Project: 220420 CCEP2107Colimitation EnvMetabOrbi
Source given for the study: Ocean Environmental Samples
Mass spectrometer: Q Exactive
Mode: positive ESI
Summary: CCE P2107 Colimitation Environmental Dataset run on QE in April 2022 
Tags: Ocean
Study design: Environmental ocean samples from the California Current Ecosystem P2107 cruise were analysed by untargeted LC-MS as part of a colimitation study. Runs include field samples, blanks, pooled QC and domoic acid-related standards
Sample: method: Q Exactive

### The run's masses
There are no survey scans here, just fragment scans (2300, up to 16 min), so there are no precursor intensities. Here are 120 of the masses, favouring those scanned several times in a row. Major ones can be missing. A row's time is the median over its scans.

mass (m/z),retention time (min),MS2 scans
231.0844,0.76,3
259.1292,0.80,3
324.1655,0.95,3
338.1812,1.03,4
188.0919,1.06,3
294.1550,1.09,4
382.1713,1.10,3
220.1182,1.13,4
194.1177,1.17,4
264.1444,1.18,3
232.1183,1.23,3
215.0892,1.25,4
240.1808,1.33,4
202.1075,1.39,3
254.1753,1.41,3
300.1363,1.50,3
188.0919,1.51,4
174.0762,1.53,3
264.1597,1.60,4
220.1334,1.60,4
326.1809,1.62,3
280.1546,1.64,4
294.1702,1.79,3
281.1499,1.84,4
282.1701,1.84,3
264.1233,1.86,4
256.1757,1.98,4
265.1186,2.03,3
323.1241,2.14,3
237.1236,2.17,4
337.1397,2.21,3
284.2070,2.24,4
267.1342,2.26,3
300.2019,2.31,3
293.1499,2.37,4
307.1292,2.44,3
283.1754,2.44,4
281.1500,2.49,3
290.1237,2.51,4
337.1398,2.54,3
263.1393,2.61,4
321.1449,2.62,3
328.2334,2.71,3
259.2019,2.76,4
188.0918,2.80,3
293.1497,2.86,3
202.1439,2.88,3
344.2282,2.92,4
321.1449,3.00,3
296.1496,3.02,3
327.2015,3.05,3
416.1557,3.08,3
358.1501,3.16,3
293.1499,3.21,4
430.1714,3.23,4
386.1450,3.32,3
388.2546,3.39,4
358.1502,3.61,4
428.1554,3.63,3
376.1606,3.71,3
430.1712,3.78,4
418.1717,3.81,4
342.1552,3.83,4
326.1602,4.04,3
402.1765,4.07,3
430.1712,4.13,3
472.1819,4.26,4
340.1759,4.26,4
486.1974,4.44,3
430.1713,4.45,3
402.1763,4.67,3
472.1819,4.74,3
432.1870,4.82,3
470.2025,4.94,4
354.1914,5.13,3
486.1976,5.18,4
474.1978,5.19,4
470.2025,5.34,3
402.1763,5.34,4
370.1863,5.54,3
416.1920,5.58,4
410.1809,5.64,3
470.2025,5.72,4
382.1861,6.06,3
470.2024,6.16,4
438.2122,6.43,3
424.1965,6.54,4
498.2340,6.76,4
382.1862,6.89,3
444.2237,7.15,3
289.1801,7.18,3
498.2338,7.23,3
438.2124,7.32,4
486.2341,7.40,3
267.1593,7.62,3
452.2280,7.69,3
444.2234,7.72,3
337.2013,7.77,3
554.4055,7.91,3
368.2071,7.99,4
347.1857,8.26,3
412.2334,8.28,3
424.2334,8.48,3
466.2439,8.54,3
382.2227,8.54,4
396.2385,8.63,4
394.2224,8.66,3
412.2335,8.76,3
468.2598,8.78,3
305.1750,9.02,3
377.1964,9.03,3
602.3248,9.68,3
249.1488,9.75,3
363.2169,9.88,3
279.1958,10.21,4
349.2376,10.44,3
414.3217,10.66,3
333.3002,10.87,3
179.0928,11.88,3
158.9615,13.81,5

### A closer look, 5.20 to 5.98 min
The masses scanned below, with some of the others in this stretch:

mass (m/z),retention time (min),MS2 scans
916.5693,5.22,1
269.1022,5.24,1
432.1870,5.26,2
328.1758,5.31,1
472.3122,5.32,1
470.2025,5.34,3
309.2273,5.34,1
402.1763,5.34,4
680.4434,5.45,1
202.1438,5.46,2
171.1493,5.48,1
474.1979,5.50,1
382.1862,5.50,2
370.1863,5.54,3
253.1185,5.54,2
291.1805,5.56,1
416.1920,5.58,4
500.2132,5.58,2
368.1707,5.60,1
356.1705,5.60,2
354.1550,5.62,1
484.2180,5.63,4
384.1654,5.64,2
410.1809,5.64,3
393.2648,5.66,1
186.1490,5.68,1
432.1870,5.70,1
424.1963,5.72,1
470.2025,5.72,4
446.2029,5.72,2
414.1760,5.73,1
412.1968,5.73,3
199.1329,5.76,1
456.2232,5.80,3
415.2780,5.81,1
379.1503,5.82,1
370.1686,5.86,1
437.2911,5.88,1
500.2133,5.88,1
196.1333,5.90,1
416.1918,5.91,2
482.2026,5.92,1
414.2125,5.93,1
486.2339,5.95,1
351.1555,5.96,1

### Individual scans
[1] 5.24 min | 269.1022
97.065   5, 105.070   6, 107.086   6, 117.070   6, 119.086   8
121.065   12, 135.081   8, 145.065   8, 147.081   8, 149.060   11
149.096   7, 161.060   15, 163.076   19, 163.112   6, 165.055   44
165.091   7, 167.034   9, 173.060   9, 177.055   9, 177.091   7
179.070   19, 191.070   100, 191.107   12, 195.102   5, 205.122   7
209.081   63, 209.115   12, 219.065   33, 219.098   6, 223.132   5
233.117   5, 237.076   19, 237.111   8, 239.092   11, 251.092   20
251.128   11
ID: Ion C13H17O6+, likely [M+H]+ of C13H16O6; structure open. (p = 0.95).
Assigned peaks:
- 251.092 C13H15O5+
- 239.092 C12H15O5+
- 237.076 C12H13O5+
- 219.065 C12H11O4+
- 209.081 C11H13O4+
- 195.102 C11H15O3+
- 191.107 C12H15O2+
- 191.070 C11H11O3+
- 179.070 C10H11O3+
- 177.091 C11H13O2+
- 177.055 C10H9O3+
- 173.060 C11H9O2+
- 167.034 C8H7O4+
- 165.091 C10H13O2+
- 165.055 C9H9O3+
- 163.112 C11H15O+
- 163.076 C10H11O2+
- 161.060 C10H9O2+
- 149.096 C10H13O+
- 149.060 C9H9O2+
- 147.081 C10H11O+
- 145.065 C10H9O+
- 135.081 C9H11O+
- 121.065 C8H9O+
- 119.086 C9H11+
- 117.070 C9H9+
- 107.086 C8H11+
- 105.070 C8H9+
- 97.065 C6H9O+

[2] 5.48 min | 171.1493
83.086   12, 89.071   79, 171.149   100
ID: Ion C9H19N2O+, likely [M+H]+ of C9H18N2O; structure open. (p = 0.93).
Structure candidates for C9H18N2O [M+H]+, most likely first:
- 2-amino-N-cyclohexylpropanamide, CC(N)C(=O)NC1CCCCC1 (0.08)
- 2-(methylamino)-N-(1-methylcyclopentyl)acetamide, CNCC(=O)NC1(C)CCCC1 (0.04)
- 1-Cyclohexyl-3-ethylurea, CCNC(=O)NC1CCCCC1 (0.04)
- something else (0.84)
Assigned peaks:
- 171.149 C9H19N2O+ (precursor)
- 89.071 C3H9N2O+
- 83.086 C6H11+

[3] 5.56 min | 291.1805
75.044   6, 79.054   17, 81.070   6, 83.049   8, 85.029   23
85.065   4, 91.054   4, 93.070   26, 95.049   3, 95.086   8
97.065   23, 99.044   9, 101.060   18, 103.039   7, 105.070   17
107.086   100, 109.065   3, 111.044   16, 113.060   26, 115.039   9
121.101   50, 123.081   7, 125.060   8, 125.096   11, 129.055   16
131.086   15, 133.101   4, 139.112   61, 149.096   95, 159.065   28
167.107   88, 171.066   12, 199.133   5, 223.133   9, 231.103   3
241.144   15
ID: Ion C14H27O6+, likely [M+H]+ of C14H26O6; structure open. (p = 0.88).
Assigned peaks:
- 241.144 C13H21O4+
- 223.133 C13H19O3+
- 199.133 C11H19O3+
- 159.065 C7H11O4+
- 149.096 C10H13O+
- 139.112 C9H15O+
- 131.086 C10H11+
- 129.055 C6H9O3+
- 125.096 C8H13O+
- 125.060 C7H9O2+
- 123.081 C8H11O+
- 121.101 C9H13+
- 115.039 C5H7O3+
- 113.060 C6H9O2+
- 111.044 C6H7O2+
- 107.086 C8H11+
- 105.070 C8H9+
- 103.039 C4H7O3+
- 101.060 C5H9O2+
- 99.044 C5H7O2+
- 97.065 C6H9O+
- 95.086 C7H11+
- 93.070 C7H9+
- 91.054 C7H7+
- 85.029 C4H5O2+
- 83.049 C5H7O+
- 81.070 C6H9+
- 79.054 C6H7+
- 75.044 C3H7O2+

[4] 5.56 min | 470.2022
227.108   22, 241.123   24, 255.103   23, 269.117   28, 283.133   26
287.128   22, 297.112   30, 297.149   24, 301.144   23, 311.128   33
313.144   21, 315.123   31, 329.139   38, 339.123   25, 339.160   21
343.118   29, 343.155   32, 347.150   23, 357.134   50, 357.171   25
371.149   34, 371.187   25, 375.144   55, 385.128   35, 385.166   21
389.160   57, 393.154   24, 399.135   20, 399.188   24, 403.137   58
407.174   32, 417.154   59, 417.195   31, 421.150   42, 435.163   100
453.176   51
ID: Ion C22H32NO10+, likely [M+NH4]+ of C22H28O10; structure open. (p = 0.96).
Assigned peaks:
- 453.176 C22H29O10+
- 421.150 C21H25O9+
- 417.154 C22H25O8+
- 393.154 C20H25O8+
- 389.160 C21H25O7+
- 385.128 C21H21O7+
- 375.144 C20H23O7+
- 371.149 C21H23O6+
- 357.171 C21H25O5+
- 357.134 C20H21O6+
- 347.150 C19H23O6+
- 343.155 C20H23O5+
- 343.118 C19H19O6+
- 339.160 C21H23O4+
- 339.123 C20H19O5+
- 329.139 C19H21O5+
- 313.144 C19H21O4+
- 311.128 C19H19O4+
- 301.144 C18H21O4+
- 297.149 C19H21O3+
- 287.128 C17H19O4+
- 255.103 C16H15O3+
- 241.123 C16H17O2+

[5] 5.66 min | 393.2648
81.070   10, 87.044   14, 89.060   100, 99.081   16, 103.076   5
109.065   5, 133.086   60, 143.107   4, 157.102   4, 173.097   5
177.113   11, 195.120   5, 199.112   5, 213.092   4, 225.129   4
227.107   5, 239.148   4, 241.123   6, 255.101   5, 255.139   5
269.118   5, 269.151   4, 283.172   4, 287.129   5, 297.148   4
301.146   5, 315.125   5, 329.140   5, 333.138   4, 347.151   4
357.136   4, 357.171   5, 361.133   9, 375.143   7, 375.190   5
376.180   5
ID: Ion formula probably C23H37O5+. (p = 0.70).
Assigned peaks:
- 213.092 C14H13O2+
- 199.112 C14H15O+
- 173.097 C12H13O+
- 157.102 C12H13+
- 143.107 C8H15O2+
- 109.065 C7H9O+
- 103.076 C5H11O2+
- 99.081 C6H11O+
- 87.044 C4H7O2+
- 81.070 C6H9+

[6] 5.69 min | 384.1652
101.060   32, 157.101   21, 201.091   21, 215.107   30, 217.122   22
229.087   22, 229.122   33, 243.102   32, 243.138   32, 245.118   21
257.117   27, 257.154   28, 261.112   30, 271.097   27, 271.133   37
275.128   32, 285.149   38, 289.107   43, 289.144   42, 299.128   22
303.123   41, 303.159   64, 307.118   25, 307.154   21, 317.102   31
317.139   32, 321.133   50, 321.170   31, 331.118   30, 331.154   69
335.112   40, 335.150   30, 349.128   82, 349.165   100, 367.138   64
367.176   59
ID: Ion C18H26NO8+, likely [M+NH4]+ of C18H22O8; structure open. (p = 0.99).
Assigned peaks:
- 367.138 C18H23O8+
- 349.128 C18H21O7+
- 335.112 C17H19O7+
- 331.118 C18H19O6+
- 321.133 C17H21O6+
- 317.102 C17H17O6+
- 307.154 C17H23O5+
- 307.118 C16H19O6+
- 303.123 C17H19O5+
- 289.144 C17H21O4+
- 289.107 C16H17O5+
- 275.128 C16H19O4+
- 271.133 C17H19O3+
- 271.097 C16H15O4+
- 261.112 C15H17O4+
- 257.154 C17H21O2+
- 257.117 C16H17O3+
- 245.118 C15H17O3+
- 243.138 C16H19O2+
- 243.102 C15H15O3+
- 229.122 C15H17O2+
- 217.122 C14H17O2+
- 215.107 C14H15O2+
- 201.091 C13H13O2+
- 157.101 C12H13+
- 101.060 C5H9O2+

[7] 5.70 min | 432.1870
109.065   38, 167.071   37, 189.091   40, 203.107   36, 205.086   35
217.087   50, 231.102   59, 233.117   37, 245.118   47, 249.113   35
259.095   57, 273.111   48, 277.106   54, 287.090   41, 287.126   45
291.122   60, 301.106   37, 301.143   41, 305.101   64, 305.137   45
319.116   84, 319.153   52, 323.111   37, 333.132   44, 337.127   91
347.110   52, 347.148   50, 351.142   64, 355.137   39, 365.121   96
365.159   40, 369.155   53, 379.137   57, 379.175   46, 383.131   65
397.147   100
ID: Ion formula probably C19H30NO10+. Another ion of the same compound would help confirm this.

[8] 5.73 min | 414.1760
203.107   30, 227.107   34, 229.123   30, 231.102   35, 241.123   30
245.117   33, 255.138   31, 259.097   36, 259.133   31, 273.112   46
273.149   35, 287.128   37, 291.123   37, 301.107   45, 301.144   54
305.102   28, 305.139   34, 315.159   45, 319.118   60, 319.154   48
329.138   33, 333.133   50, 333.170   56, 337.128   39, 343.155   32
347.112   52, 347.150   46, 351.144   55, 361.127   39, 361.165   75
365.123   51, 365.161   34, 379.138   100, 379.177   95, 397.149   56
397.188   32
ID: Ion C19H28NO9+, likely [M+NH4]+ of C19H24O9; structure open. (p = 1.00).
Assigned peaks:
- 397.149 C19H25O9+
- 365.123 C18H21O8+
- 351.144 C18H23O7+
- 347.112 C18H19O7+
- 337.128 C17H21O7+
- 333.133 C18H21O6+
- 319.154 C18H23O5+
- 319.118 C17H19O6+
- 305.139 C17H21O5+
- 305.102 C16H17O6+
- 301.144 C18H21O4+
- 301.107 C17H17O5+
- 291.123 C16H19O5+
- 287.128 C17H19O4+
- 273.149 C17H21O3+
- 273.112 C16H17O4+
- 259.133 C16H19O3+
- 255.138 C17H19O2+
- 245.117 C15H17O3+
- 241.123 C16H17O2+
- 231.102 C14H15O3+
- 229.123 C15H17O2+
- 227.107 C15H15O2+
- 203.107 C13H15O2+

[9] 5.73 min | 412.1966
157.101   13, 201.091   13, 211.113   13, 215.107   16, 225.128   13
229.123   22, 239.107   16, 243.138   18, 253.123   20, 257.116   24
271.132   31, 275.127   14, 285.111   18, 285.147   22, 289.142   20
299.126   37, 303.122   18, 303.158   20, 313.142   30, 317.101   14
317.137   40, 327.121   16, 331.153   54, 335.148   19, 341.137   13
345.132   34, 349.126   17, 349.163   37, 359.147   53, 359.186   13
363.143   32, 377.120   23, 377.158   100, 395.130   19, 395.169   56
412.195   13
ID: The ion is C20H30NO8+. This scan alone may not settle the call.

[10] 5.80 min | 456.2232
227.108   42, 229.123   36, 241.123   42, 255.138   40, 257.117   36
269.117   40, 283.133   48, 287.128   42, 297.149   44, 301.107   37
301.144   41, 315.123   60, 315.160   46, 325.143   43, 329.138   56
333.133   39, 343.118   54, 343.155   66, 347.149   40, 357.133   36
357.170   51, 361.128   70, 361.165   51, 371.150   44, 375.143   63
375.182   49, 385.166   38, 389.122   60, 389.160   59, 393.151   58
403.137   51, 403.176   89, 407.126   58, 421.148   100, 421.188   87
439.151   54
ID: Ion C22H34NO9+, likely [M+NH4]+ of C22H30O9; structure open.

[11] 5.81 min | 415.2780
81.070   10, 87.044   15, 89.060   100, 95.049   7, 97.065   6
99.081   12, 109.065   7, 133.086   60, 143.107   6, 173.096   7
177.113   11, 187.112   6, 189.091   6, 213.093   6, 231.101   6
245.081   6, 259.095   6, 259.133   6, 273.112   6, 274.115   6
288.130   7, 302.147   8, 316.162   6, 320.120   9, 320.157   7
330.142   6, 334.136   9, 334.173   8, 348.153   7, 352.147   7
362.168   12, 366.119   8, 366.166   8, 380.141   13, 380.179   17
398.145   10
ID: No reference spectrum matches. Formula: undetermined. By mass alone: 143.107 C8H15O2+, 133.086 C6H13O3+, 109.065 C7H9O+, 99.081 C6H11O+, 97.065 C6H9O+, 95.049 C6H7O+, 89.060 C4H9O2+, 87.044 C4H7O2+, 81.070 C6H9+.

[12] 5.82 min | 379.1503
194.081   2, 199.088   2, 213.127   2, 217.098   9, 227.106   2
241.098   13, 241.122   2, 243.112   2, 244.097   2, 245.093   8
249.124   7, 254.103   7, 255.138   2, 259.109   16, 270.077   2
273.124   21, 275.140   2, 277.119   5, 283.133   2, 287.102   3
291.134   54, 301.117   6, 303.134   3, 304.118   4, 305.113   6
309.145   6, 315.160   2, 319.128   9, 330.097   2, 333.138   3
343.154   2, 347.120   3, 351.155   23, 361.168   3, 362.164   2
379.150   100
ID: Ion formula probably C18H23N2O7+. (p = 0.89).
Assigned peaks:
- 379.150 C18H23N2O7+ (precursor)
- 351.155 C17H23N2O6+
- 330.097 C17H16NO6+
- 309.145 C15H21N2O5+
- 305.113 C15H17N2O5+
- 304.118 C16H18NO5+
- 303.134 C16H19N2O4+
- 301.117 C13H19NO7+•
- 291.134 C15H19N2O4+
- 277.119 C14H17N2O4+
- 273.124 C15H17N2O3+
- 259.109 C14H15N2O3+
- 254.103 C12H16NO5+
- 249.124 C13H17N2O3+
- 243.112 C14H15N2O2+
- 241.122 C16H17O2+
- 241.098 C14H13N2O2+

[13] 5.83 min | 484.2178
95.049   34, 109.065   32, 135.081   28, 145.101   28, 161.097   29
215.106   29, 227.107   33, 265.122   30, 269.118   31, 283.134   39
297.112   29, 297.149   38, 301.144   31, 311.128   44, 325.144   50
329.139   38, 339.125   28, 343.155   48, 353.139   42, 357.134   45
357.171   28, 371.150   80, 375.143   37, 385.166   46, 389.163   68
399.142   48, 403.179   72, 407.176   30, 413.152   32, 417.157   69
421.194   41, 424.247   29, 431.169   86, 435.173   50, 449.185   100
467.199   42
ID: The ion is C23H34NO10+.

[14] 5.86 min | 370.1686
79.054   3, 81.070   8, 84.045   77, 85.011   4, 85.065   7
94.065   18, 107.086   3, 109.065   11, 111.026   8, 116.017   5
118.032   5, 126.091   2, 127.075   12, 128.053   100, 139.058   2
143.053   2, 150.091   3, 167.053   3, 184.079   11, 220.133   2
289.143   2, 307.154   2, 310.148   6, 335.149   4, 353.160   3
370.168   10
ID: Ion C18H28NO5S+, likely [M+H]+ of C18H27NO5S; structure open. (p = 0.83).
Assigned peaks:
- 370.168 C18H28NO5S+ (precursor)
- 310.148 C16H24NO3S+
- 184.079 C9H14NOS+
- 128.053 C6H10NS+
- 127.075 C7H11O2+
- 118.032 C4H8NOS+
- 116.017 C4H6NOS+
- 111.026 C6H7S+
- 109.065 C7H9O+
- 94.065 C6H8N+
- 85.065 C5H9O+
- 85.011 C4H5S+
- 84.045 C4H6NO+
- 81.070 C6H9+

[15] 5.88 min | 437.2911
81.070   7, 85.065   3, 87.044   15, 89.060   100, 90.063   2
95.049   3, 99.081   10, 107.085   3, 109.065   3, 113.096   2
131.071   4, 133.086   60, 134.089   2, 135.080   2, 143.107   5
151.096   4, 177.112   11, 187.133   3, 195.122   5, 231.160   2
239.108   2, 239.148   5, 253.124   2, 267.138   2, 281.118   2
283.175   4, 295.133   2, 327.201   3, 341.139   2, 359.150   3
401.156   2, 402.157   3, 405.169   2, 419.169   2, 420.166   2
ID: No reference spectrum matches. Candidate ion formulas, none certain: C25H41O6+ 0.36. By mass alone: 143.107 C8H15O2+, 133.086 C6H13O3+, 99.081 C6H11O+, 89.060 C4H9O2+, 87.044 C4H7O2+, 81.070 C6H9+.

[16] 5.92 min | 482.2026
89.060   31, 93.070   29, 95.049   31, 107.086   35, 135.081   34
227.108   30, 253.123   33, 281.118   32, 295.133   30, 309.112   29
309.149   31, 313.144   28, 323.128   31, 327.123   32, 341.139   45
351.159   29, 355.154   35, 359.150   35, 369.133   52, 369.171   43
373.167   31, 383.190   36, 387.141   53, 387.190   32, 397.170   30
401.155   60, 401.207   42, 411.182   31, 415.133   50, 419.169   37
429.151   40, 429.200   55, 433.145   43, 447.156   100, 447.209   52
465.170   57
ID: The ion is C23H32NO10+. (p = 0.94).
Assigned peaks:
- 429.200 C20H31NO9+•
- 419.169 C22H27O8+
- 387.190 C18H29NO8+•
- 369.171 C22H25O5+
- 369.133 C21H21O6+
- 359.150 C20H23O6+
- 355.154 C21H23O5+
- 351.159 C22H23O4+
- 341.139 C20H21O5+
- 323.128 C20H19O4+
- 313.144 C19H21O4+
- 309.149 C20H21O3+
- 253.123 C17H17O2+
- 227.108 C15H15O2+
- 135.081 C9H11O+
- 107.086 C8H11+
- 95.049 C6H7O+
- 93.070 C7H9+
- 89.060 C4H9O2+

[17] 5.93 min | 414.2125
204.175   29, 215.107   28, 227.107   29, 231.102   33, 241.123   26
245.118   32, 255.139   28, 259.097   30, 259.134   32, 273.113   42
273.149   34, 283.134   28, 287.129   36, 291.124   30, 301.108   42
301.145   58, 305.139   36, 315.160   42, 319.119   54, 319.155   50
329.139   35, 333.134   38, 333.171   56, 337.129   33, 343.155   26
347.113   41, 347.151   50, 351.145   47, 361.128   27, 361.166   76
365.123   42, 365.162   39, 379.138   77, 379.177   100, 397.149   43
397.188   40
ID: The ion is C20H32NO8+. (p = 0.98).
Assigned peaks:
- 361.166 C20H25O6+
- 351.145 C18H23O7+
- 343.155 C20H23O5+
- 337.129 C17H21O7+
- 333.171 C19H25O5+
- 333.134 C18H21O6+
- 329.139 C19H21O5+
- 319.155 C18H23O5+
- 319.119 C17H19O6+
- 315.160 C19H23O4+
- 305.139 C17H21O5+
- 301.145 C18H21O4+
- 301.108 C17H17O5+
- 287.129 C17H19O4+
- 283.134 C18H19O3+
- 273.149 C17H21O3+
- 255.139 C17H19O2+
- 227.107 C15H15O2+
- 215.107 C14H15O2+
- 204.175 C14H22N+

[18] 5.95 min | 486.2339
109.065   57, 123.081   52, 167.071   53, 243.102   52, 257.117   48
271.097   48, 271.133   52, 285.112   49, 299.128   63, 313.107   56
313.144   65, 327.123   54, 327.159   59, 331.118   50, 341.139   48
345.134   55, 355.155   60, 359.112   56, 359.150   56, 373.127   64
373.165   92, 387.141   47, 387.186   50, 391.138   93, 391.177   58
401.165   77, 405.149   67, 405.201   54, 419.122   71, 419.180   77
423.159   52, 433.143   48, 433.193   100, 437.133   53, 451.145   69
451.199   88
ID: The ion is C23H36NO10+.

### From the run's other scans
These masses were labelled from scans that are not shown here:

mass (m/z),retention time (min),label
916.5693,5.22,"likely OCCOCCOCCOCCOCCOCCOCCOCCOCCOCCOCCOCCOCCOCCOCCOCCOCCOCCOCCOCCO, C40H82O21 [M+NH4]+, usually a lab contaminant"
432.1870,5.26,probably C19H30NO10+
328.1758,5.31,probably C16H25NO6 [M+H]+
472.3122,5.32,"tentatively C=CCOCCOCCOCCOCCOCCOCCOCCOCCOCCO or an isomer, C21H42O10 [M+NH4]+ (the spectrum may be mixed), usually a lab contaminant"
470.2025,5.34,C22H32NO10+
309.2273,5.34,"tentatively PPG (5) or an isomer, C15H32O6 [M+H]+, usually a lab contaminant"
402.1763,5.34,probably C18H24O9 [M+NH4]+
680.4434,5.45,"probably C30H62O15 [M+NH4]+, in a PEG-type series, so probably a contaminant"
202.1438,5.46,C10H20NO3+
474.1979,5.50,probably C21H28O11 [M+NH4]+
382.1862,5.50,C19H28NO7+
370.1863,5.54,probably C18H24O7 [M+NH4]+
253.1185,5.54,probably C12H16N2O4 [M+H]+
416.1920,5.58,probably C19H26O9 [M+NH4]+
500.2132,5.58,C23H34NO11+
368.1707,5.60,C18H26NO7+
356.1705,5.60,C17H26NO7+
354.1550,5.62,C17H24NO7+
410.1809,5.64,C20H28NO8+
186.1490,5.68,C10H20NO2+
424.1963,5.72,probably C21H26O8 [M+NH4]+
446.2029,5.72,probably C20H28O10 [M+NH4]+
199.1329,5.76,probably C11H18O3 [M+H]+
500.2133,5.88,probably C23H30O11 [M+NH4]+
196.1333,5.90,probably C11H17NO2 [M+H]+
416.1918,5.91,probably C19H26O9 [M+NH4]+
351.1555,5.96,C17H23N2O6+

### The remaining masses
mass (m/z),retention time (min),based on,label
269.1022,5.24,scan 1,probably C13H16O6 [M+H]+
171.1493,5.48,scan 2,probably C9H18N2O [M+H]+
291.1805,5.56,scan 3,probably C14H26O6 [M+H]+
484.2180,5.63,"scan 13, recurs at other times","probably C23H34NO10+ (perhaps background, or a peak's tail)"
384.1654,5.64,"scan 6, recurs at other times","probably C18H22O8 [M+NH4]+ (perhaps background, or a peak's tail)"
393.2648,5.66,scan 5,tentatively C23H37O5+
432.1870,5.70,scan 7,tentatively C19H30NO10+
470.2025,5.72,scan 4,probably C22H28O10 [M+NH4]+
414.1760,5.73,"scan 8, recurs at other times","probably C19H24O9 [M+NH4]+ (perhaps background, or a peak's tail)"
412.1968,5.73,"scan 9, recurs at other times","probably C20H30NO8+ (perhaps background, or a peak's tail)"
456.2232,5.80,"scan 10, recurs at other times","probably C22H30O9 [M+NH4]+ (perhaps background, or a peak's tail)"
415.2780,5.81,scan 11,unknown
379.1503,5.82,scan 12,tentatively C18H23N2O7+
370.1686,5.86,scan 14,probably C18H27NO5S [M+H]+
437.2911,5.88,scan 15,unknown
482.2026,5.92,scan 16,C23H32NO10+
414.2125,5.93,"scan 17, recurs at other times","C20H32NO8+ (perhaps background, or a peak's tail)"
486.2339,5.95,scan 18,probably C23H36NO10+